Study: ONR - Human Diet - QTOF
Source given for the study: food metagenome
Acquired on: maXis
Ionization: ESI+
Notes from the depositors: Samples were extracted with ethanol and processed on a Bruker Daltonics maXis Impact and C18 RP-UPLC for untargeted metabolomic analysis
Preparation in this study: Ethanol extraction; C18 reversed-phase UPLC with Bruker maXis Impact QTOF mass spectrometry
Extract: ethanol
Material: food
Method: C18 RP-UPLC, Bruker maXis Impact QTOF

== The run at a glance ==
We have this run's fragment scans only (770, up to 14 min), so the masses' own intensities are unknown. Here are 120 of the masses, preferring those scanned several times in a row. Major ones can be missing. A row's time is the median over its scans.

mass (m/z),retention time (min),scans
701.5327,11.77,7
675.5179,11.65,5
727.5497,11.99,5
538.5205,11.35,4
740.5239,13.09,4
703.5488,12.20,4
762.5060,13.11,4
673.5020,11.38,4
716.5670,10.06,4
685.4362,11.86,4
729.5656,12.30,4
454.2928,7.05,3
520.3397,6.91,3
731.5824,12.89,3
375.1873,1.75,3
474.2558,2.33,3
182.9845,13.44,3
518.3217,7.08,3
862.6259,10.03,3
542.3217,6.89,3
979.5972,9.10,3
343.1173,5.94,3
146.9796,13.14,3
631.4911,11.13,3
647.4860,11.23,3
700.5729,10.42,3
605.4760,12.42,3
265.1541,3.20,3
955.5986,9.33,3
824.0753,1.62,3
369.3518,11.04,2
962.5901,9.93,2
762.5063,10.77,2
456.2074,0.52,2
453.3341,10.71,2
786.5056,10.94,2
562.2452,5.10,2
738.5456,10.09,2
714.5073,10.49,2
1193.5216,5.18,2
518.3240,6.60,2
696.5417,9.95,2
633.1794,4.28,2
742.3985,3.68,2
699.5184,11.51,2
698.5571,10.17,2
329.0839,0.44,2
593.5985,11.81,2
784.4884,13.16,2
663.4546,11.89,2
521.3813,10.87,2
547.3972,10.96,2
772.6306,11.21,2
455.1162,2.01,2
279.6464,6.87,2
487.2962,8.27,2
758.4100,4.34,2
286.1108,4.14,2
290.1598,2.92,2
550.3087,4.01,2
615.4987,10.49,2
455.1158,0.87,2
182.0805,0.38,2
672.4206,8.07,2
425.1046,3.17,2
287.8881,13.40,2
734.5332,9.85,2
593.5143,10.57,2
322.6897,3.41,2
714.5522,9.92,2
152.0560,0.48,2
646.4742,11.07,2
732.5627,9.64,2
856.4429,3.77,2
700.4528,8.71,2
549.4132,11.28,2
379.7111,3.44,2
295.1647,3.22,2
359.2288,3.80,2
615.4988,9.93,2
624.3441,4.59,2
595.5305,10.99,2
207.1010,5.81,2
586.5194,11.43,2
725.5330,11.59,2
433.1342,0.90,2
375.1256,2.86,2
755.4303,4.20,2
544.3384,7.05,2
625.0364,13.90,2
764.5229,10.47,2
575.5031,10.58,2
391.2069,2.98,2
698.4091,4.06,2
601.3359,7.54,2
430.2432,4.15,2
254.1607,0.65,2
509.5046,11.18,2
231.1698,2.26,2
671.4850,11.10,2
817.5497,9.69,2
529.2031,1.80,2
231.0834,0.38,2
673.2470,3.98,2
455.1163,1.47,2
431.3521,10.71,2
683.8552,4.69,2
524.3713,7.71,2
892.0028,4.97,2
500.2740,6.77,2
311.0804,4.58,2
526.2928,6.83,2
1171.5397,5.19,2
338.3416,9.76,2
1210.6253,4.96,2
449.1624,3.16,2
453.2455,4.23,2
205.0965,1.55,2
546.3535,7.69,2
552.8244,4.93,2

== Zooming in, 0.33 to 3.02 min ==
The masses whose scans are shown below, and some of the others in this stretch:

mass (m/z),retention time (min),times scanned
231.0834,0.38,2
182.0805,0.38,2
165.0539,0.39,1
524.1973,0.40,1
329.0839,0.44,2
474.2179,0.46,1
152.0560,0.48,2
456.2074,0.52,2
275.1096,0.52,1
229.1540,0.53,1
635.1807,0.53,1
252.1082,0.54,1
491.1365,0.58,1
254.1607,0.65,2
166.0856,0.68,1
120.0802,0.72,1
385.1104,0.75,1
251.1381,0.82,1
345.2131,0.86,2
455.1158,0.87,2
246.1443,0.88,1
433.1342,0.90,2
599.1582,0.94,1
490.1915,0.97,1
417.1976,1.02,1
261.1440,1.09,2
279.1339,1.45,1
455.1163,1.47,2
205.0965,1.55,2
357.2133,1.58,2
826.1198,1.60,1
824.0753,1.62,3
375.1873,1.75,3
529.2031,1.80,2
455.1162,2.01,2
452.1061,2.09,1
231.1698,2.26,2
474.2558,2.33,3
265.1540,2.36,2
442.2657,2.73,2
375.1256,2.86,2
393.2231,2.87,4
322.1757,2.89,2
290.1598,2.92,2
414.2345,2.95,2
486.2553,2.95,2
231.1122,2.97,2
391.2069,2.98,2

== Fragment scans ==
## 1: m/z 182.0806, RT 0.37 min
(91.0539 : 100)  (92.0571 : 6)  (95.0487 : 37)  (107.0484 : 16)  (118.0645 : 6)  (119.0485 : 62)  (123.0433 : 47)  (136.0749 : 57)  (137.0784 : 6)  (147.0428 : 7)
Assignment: [M+H]+ of Tyrosine (C9H11NO3); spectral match. NC(Cc1ccc(O)cc1)C(=O)O. (Organic acids and derivatives / Carboxylic acids and derivatives)

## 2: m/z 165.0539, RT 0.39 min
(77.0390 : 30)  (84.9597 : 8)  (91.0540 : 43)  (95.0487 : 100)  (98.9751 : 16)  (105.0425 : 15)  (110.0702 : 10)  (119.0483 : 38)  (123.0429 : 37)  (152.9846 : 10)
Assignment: Composition C9H9O3+; not identified further. Estimated probability 1.00.

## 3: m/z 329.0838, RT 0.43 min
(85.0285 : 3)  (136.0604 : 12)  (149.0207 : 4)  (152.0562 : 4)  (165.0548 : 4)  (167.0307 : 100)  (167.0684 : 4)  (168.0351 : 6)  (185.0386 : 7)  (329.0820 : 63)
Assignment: Composition C12H18NaO9+; not identified further. Another ion of the same compound would help confirm this. Estimated probability 0.93.

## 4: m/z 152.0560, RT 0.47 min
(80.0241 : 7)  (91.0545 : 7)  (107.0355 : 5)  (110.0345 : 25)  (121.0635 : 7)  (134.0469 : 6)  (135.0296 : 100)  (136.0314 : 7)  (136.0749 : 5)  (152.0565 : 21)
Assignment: Composition C5H6N5O+; not identified further. Estimated probability 1.00. Class: Imidazopyrimidines.

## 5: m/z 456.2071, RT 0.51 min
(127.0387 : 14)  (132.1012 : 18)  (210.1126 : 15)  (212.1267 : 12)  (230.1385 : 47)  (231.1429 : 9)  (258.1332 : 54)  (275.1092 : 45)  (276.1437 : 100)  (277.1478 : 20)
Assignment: C18H34NO12+; most likely C18H33NO12 as [M+H]+. No structure assigned. Estimated probability 0.97.
Ranked candidates for C18H33NO12 [M+H]+:
CC(C)CC(NCC1(O)OCC(O)C(OC2OC(CO)C(O)C(O)C2O)C1O)C(=O)O, p=23%
CC(C)CC(NCC1(O)OC(CO)C(OC2OC(CO)C(O)C(O)C2O)C1O)C(=O)O, p=13%
not listed, p=64%

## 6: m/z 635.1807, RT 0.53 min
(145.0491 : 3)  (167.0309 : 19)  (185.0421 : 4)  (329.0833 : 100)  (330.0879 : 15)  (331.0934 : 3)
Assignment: Best ion formula, uncertain: C24H36NaO18+. Estimated probability 0.66.

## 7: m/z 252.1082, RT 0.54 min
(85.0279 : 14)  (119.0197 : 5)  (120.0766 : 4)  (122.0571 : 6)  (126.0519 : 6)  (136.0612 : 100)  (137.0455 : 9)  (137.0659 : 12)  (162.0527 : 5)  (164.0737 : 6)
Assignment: Fragment formulas: 136.0612 C5H6N5+, 85.0279 C4H5O2+. Tentatively Deoxyadenosine, Nc1ncnc2c1ncn2C1CC(O)C(CO)O1 (C10H13N5O3, [M+H]+). Estimated probability 0.57.
Ranked candidates for C10H13N5O3 [M+H]+:
Deoxyadenosine, Nc1ncnc2c1ncn2C1CC(O)C(CO)O1, p=57%
5'-deoxyadenosine, CC1OC(n2cnc3c(N)ncnc32)C(O)C1O, p=4%
cordycepin, Nc1ncnc2c1ncn2C1OC(CO)CC1O, p=4%
not listed, p=35%

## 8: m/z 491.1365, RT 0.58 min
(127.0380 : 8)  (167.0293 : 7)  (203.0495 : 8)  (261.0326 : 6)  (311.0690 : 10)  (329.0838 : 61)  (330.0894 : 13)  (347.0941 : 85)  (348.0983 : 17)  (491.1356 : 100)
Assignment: C18H28NaO14+; most likely C18H28O14 as [M+Na]+. No structure assigned. Estimated probability 0.93.

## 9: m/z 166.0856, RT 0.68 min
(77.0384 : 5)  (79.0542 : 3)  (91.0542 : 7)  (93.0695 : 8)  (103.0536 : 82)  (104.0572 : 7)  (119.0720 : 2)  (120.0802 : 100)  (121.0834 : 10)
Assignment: Losses: CH2O2 (formic acid (or H2O + CO)) to 120.0802. Marker ions: 120.0802 phenylalanine immonium. Neutral formula C9H11NO2 ([M+H]+); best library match Phenylalanine, SMILES C(c1ccccc1)C(N)C(=O)O. (Organic acids and derivatives > Carboxylic acids and derivatives)

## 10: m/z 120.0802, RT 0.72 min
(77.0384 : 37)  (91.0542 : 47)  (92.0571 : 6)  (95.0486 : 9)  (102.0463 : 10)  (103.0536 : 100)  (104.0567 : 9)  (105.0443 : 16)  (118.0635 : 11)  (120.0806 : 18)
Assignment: Fragments: 103.0536 C8H7+, 91.0542 C7H7+. Composition C8H10N+; not identified further. Possibly formed in the source. Estimated probability 1.00.

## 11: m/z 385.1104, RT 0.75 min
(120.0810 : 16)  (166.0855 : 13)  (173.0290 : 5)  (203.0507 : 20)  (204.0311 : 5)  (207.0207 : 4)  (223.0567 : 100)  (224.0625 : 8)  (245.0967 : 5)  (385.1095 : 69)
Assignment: Neutral losses: C6H10O5 to 223.0567. Small ions: 120.0810 C8H10N+. Commonly read as 120.0810 (phenylalanine immonium), though other structures fit.

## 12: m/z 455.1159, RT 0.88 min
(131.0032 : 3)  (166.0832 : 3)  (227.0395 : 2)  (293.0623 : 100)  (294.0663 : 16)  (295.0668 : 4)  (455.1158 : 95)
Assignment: C18H24NaO12+; most likely C18H24O12 as [M+Na]+. No structure assigned. Estimated probability 0.96.
Ranked candidates for C18H24O12 [M+Na]+:
Griselinoside, COC(=O)C1=COC(OC2OC(CO)C(O)C(O)C2O)C2C(C(=O)OC)CC(=O)C12, p=16%
Asperulosidic acid, CC(=O)OCC1=CC(O)C2C(C(=O)O)=COC(OC3OC(CO)C(O)C(O)C3O)C12, p=10%
not listed, p=74%

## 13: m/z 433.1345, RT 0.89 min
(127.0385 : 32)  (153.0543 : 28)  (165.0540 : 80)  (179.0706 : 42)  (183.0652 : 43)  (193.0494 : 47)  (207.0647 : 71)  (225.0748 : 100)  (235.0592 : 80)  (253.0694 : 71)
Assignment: Appears at about the same time as scan 12, and together they fit one molecule, C18H24O12, as [M+Na]+ there and [M+H]+ here. So this ion is probably C18H25O12+.

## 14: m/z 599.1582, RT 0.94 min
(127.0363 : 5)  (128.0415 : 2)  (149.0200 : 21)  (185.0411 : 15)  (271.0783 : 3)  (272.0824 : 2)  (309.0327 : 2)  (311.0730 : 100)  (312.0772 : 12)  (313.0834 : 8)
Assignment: Composition C24H32NaO16+; not identified further. Estimated probability 0.98.

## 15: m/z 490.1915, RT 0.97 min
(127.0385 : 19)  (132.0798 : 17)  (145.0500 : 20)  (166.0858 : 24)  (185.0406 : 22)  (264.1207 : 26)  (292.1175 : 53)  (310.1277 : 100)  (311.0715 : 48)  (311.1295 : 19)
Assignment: C21H32NO12+; most likely C21H31NO12 as [M+H]+. No structure assigned. Estimated probability 0.94. Class: Carboxylic acids and derivatives.
Ranked candidates for C21H31NO12 [M+H]+:
O=C(O)C(Cc1ccccc1)NCC1(O)OCC(O)C(OC2OC(CO)C(O)C(O)C2O)C1O, p=24%
O=C(O)C(Cc1ccccc1)NCC1(O)OC(CO)C(OC2OC(CO)C(O)C(O)C2O)C1O (in silico), p=6%
not listed, p=70%

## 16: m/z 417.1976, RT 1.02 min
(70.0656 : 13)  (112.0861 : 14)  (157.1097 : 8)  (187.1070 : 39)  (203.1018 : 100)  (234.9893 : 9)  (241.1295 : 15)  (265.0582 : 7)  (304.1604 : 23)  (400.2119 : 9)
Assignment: Small ions: 112.0861 C5H10N3+, 70.0656 C4H8N+. Candidate ion formulas, none certain: C17H29N4O8+ 0.11.

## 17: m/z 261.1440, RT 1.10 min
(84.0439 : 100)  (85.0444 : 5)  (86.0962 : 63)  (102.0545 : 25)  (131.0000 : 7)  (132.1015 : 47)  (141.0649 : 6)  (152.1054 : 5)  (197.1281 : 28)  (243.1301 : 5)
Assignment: C11H21N2O5+; most likely C11H20N2O5 as [M+H]+. No structure assigned. Estimated probability 1.00. Class: Carboxylic acids and derivatives.
Ranked candidates for C11H20N2O5 [M+H]+:
Glu-Leu, CC(C)CC(NC(=O)C(N)CCC(=O)O)C(=O)O, p=50%
glutamylisoleucine, CCC(C)C(NC(=O)C(N)CCC(=O)O)C(=O)O, p=4%
not listed, p=46%

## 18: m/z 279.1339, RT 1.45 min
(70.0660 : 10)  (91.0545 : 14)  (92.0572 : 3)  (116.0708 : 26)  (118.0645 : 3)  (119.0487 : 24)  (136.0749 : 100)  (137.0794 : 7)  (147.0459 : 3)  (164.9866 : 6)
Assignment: Diagnostic: 136.0749 tyrosine immonium. tyrosyl-proline, C14H18N2O4, [M+H]+, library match (level 2). SMILES NC(Cc1ccc(O)cc1)C(=O)N1CCCC1C(=O)O

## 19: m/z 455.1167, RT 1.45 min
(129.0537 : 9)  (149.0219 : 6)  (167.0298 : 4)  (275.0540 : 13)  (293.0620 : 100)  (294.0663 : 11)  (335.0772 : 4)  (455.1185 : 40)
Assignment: Neutral losses: C6H10O5 to 293.0620. C18H24NaO12+; most likely C18H24O12 as [M+Na]+. No structure assigned. A better scan would help confirm this. Estimated probability 0.89.
Ranked candidates for C18H24O12 [M+Na]+:
Griselinoside, COC(=O)C1=COC(OC2OC(CO)C(O)C(O)C2O)C2C(C(=O)OC)CC(=O)C12, p=23%
Asperulosidic acid, CC(=O)OCC1=CC(O)C2C(C(=O)O)=COC(OC3OC(CO)C(O)C(O)C3O)C12, p=8%
not listed, p=69%

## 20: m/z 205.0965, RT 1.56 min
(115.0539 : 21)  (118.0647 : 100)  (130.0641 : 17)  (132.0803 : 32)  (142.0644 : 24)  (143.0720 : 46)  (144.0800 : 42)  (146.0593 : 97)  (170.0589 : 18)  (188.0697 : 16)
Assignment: [M+H]+ of Tryptophan (C11H12N2O2); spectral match. NC(Cc1c[nH]c2ccccc12)C(=O)O

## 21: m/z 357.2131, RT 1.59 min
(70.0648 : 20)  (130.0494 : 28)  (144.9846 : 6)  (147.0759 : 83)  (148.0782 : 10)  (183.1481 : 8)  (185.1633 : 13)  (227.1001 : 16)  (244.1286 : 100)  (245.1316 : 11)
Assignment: Assigned product ions: 244.1286 C10H18N3O4+, 147.0759 C5H11N2O3+. [M+H]+ of C16H28N4O5; a weak lead is Ile-Pro-Gln, CCC(C)C(N)C(=O)N1CCCC1C(=O)NC(CCC(N)=O)C(=O)O or something close to it. Estimated probability 0.53.
Ranked candidates for C16H28N4O5 [M+H]+:
Ile-Pro-Gln, CCC(C)C(N)C(=O)N1CCCC1C(=O)NC(CCC(N)=O)C(=O)O, p=38%
Leu-Pro-Gln, CC(C)CC(N)C(=O)N1CCCC1C(=O)NC(CCC(N)=O)C(=O)O, p=20%
not listed, p=42%

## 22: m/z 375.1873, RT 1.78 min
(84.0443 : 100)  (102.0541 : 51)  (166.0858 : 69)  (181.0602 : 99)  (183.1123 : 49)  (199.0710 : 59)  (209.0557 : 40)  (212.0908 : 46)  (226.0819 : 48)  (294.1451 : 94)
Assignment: [M+H]+ of C15H26N4O7; a weak lead is Glu-Asn-Leu, CC(C)CC(NC(=O)C(CC(N)=O)NC(=O)C(N)CCC(=O)O)C(=O)O or something close to it. Estimated probability 0.51.
Ranked candidates for C15H26N4O7 [M+H]+:
Glu-Asn-Leu, CC(C)CC(NC(=O)C(CC(N)=O)NC(=O)C(N)CCC(=O)O)C(=O)O, p=21%
Glu-Asn-Ile, CCC(C)C(NC(=O)C(CC(N)=O)NC(=O)C(N)CCC(=O)O)C(=O)O, p=7%
not listed, p=72%

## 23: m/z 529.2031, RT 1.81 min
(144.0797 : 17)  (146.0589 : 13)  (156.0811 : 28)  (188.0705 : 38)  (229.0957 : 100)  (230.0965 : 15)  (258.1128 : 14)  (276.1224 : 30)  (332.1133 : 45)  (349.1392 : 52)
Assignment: Assigned product ions: 349.1392 C17H21N2O6+, 229.0957 C13H13N2O2+. C23H33N2O12+; most likely C23H32N2O12 as [M+H]+. No structure assigned. Estimated probability 0.99.

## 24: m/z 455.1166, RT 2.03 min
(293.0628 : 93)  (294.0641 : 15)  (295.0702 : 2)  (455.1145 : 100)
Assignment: C18H24NaO12+; most likely C18H24O12 as [M+Na]+. No structure assigned. Estimated probability 0.96.
Ranked candidates for C18H24O12 [M+Na]+:
Griselinoside, COC(=O)C1=COC(OC2OC(CO)C(O)C(O)C2O)C2C(C(=O)OC)CC(=O)C12, p=15%
Asperulosidic acid, CC(=O)OCC1=CC(O)C2C(C(=O)O)=COC(OC3OC(CO)C(O)C(O)C3O)C12, p=10%
not listed, p=75%

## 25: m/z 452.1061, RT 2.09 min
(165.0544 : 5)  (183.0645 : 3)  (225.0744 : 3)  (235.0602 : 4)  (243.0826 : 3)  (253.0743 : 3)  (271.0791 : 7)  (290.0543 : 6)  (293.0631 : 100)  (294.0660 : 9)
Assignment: No confident match or formula.

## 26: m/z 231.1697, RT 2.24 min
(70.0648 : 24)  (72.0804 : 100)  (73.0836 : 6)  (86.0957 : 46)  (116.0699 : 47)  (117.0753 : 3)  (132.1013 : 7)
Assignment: C11H23N2O3+; most likely C11H22N2O3 as [M+H]+. No structure assigned. Estimated probability 0.99. Class: Carboxylic acids and derivatives.

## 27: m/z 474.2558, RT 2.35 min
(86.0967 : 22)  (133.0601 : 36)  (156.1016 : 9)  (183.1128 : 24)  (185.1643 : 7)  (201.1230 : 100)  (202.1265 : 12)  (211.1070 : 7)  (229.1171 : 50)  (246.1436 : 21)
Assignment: Composition C20H36N5O8+; not identified further. Estimated probability 1.00.

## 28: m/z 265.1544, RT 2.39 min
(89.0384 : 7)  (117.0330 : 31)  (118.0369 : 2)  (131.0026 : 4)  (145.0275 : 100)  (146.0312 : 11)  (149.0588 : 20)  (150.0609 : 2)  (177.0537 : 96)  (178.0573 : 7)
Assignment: [M+H]+ of Feruloylputrescine (C14H20N2O3); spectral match. COc1cc(C=CC(=O)NCCCCN)ccc1O A positional isomer or stereoisomer could give the same spectrum.

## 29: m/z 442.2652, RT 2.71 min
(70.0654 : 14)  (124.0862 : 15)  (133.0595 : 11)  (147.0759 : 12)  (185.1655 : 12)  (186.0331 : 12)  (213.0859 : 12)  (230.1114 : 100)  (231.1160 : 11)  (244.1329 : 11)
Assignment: Assigned ions: 124.0862 C6H10N3+, 70.0654 C4H8N+. Best ion formula, uncertain: C20H36N5O6+.

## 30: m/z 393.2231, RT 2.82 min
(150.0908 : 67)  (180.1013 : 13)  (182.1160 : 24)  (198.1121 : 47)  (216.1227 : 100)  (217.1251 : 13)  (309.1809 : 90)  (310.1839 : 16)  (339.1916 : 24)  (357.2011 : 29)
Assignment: C17H33N2O8+; most likely C17H32N2O8 as [M+H]+. No structure assigned. Estimated probability 0.97.

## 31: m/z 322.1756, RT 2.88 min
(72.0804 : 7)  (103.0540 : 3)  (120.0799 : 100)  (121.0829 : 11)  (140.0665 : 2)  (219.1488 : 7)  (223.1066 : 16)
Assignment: Likely Val-Phe-Gly, CC(C)C(N)C(=O)NC(Cc1ccccc1)C(=O)NCC(=O)O or a close isomer (C16H23N3O4, [M+H]+). Estimated probability 0.72. Class: Polypeptides.

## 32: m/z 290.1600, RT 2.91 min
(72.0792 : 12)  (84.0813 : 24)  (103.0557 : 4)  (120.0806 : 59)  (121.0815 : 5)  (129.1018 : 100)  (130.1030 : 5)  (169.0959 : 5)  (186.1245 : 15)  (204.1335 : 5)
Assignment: Small ions: 129.1018 C6H13N2O+.

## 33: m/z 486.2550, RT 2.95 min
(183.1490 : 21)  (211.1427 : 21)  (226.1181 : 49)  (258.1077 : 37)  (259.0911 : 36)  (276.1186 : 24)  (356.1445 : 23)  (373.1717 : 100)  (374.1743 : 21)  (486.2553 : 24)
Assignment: Peaks explained: 276.1186 C10H18N3O6+, 259.0911 C10H15N2O6+, 258.1077 C10H16N3O5+, 226.1181 C10H16N3O3+. C21H36N5O8+; most likely C21H35N5O8 as [M+H]+. No structure assigned. Estimated probability 1.00. Class: Polypeptides.
Ranked candidates for C21H35N5O8 [M+H]+:
CCC(C)C(N)C(=O)N1CCCC1C(=O)NC(CCC(N)=O)C(=O)NC(CCC(=O)O)C(=O)O (in silico), p=11%
CC(C)CC(N)C(=O)N1CCCC1C(=O)NC(CCC(N)=O)C(=O)NC(CCC(=O)O)C(=O)O (in silico), p=6%
not listed, p=83%

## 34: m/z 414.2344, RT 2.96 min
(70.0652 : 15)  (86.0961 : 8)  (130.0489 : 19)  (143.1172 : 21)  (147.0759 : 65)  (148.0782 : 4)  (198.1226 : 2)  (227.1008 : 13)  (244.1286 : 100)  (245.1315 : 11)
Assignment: Fragments: 244.1286 C10H18N3O4+, 147.0759 C5H11N2O3+, 143.1172 C7H15N2O+, 130.0489 C5H8NO3+, 86.0961 C5H12N+, 70.0652 C4H8N+. C18H32N5O6+; most likely C18H31N5O6 as [M+H]+. No structure assigned. Estimated probability 0.99.
Ranked candidates for C18H31N5O6 [M+H]+:
CC(C)CC(NC(=O)CN)C(=O)N1CCCC1C(=O)NC(CCC(N)=O)C(=O)O (in silico), p=6%
CCC(C)C(NC(=O)CN)C(=O)N1CCCC1C(=O)NC(CCC(N)=O)C(=O)O (in silico), p=5%
not listed, p=89%

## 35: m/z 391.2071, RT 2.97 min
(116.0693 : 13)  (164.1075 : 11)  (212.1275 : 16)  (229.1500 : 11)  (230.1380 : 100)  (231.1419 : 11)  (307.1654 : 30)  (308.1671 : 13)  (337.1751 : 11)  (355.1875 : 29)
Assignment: Neutral losses: 3 H2O to 337.1751. C17H31N2O8+; most likely C17H30N2O8 as [M+H]+. No structure assigned. A better scan would help confirm this. Estimated probability 0.90.
Ranked candidates for C17H30N2O8 [M+H]+:
CC(C)CC(NCC(=O)C(O)C(O)C(O)CO)C(=O)N1CCCC1C(=O)O (in silico), p=10%
CCC(C)C(NCC(=O)C(O)C(O)C(O)CO)C(=O)N1CCCC1C(=O)O (in silico), p=3%
not listed, p=87%

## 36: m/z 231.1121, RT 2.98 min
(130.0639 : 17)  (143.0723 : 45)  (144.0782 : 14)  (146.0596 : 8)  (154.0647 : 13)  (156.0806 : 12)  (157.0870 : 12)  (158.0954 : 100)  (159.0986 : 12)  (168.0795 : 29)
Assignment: Peaks explained: 168.0795 C12H10N+, 158.0954 C11H12N+. C13H14N2O2, seen as [M+H]+. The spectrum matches Tetrahydroharman-3-carboxylic acid, c12[nH]c3ccccc3c1CC(C(=O)O)NC2C (MSI level 2).

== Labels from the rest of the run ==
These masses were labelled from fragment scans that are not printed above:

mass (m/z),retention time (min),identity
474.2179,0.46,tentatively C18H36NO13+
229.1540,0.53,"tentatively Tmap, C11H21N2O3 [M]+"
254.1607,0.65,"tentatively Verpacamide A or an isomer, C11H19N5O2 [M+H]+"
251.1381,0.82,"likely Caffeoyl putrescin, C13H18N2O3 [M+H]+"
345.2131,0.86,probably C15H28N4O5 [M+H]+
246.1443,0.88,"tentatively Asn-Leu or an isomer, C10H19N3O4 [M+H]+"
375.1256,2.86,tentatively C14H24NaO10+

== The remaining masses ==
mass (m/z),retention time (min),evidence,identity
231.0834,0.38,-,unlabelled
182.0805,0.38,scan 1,"putatively Tyrosine, C9H11NO3 [M+H]+"
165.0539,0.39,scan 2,C9H9O3+
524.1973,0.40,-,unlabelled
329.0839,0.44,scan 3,probably C12H18NaO9+
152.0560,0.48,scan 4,C5H6N5O+
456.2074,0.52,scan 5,probably C18H33NO12 [M+H]+
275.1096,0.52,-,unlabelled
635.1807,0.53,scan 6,tentatively C24H36NaO18+
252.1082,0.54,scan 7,"tentatively Deoxyadenosine, C10H13N5O3 [M+H]+"
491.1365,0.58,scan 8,probably C18H28O14 [M+Na]+
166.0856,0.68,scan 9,"putatively Phenylalanine, C9H11NO2 [M+H]+"
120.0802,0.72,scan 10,C8H10N+
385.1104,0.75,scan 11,unlabelled
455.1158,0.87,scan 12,probably C18H24O12 [M+Na]+
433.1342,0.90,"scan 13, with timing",probably [M+H]+ of the molecule that gives 455.1158 (C18H24O12)
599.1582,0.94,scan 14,C24H32NaO16+
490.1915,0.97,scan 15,probably C21H31NO12 [M+H]+
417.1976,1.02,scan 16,unlabelled
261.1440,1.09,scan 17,probably C11H20N2O5 [M+H]+
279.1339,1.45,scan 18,"putatively tyrosyl-proline, C14H18N2O4 [M+H]+"
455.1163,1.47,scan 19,probably C18H24O12 [M+Na]+
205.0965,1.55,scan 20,"putatively Tryptophan, C11H12N2O2 [M+H]+"
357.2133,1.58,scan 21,"tentatively Ile-Pro-Gln or an isomer, C16H28N4O5 [M+H]+"
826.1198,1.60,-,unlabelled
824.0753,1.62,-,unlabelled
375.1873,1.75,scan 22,"tentatively Glu-Asn-Leu or an isomer, C15H26N4O7 [M+H]+"
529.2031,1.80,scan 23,probably C23H32N2O12 [M+H]+
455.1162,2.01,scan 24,probably C18H24O12 [M+Na]+
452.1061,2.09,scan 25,unlabelled
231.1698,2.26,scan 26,probably C11H22N2O3 [M+H]+
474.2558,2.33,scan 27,C20H36N5O8+
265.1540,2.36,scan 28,"putatively Feruloylputrescine, C14H20N2O3 [M+H]+"
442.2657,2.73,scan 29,tentatively C20H36N5O6+
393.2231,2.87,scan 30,probably C17H32N2O8 [M+H]+
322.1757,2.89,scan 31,"likely Val-Phe-Gly or an isomer, C16H23N3O4 [M+H]+"
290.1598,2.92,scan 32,unlabelled
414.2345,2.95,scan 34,probably C18H31N5O6 [M+H]+
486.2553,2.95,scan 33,probably C21H35N5O8 [M+H]+
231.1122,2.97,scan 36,"putatively Tetrahydroharman-3-carboxylic acid, C13H14N2O2 [M+H]+"
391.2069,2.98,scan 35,probably C17H30N2O8 [M+H]+

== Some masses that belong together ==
- At 0.87 min, 2 masses probably come from one molecule, C18H24O12: 455.1158 [M+Na]+ and 433.1342 [M+H]+.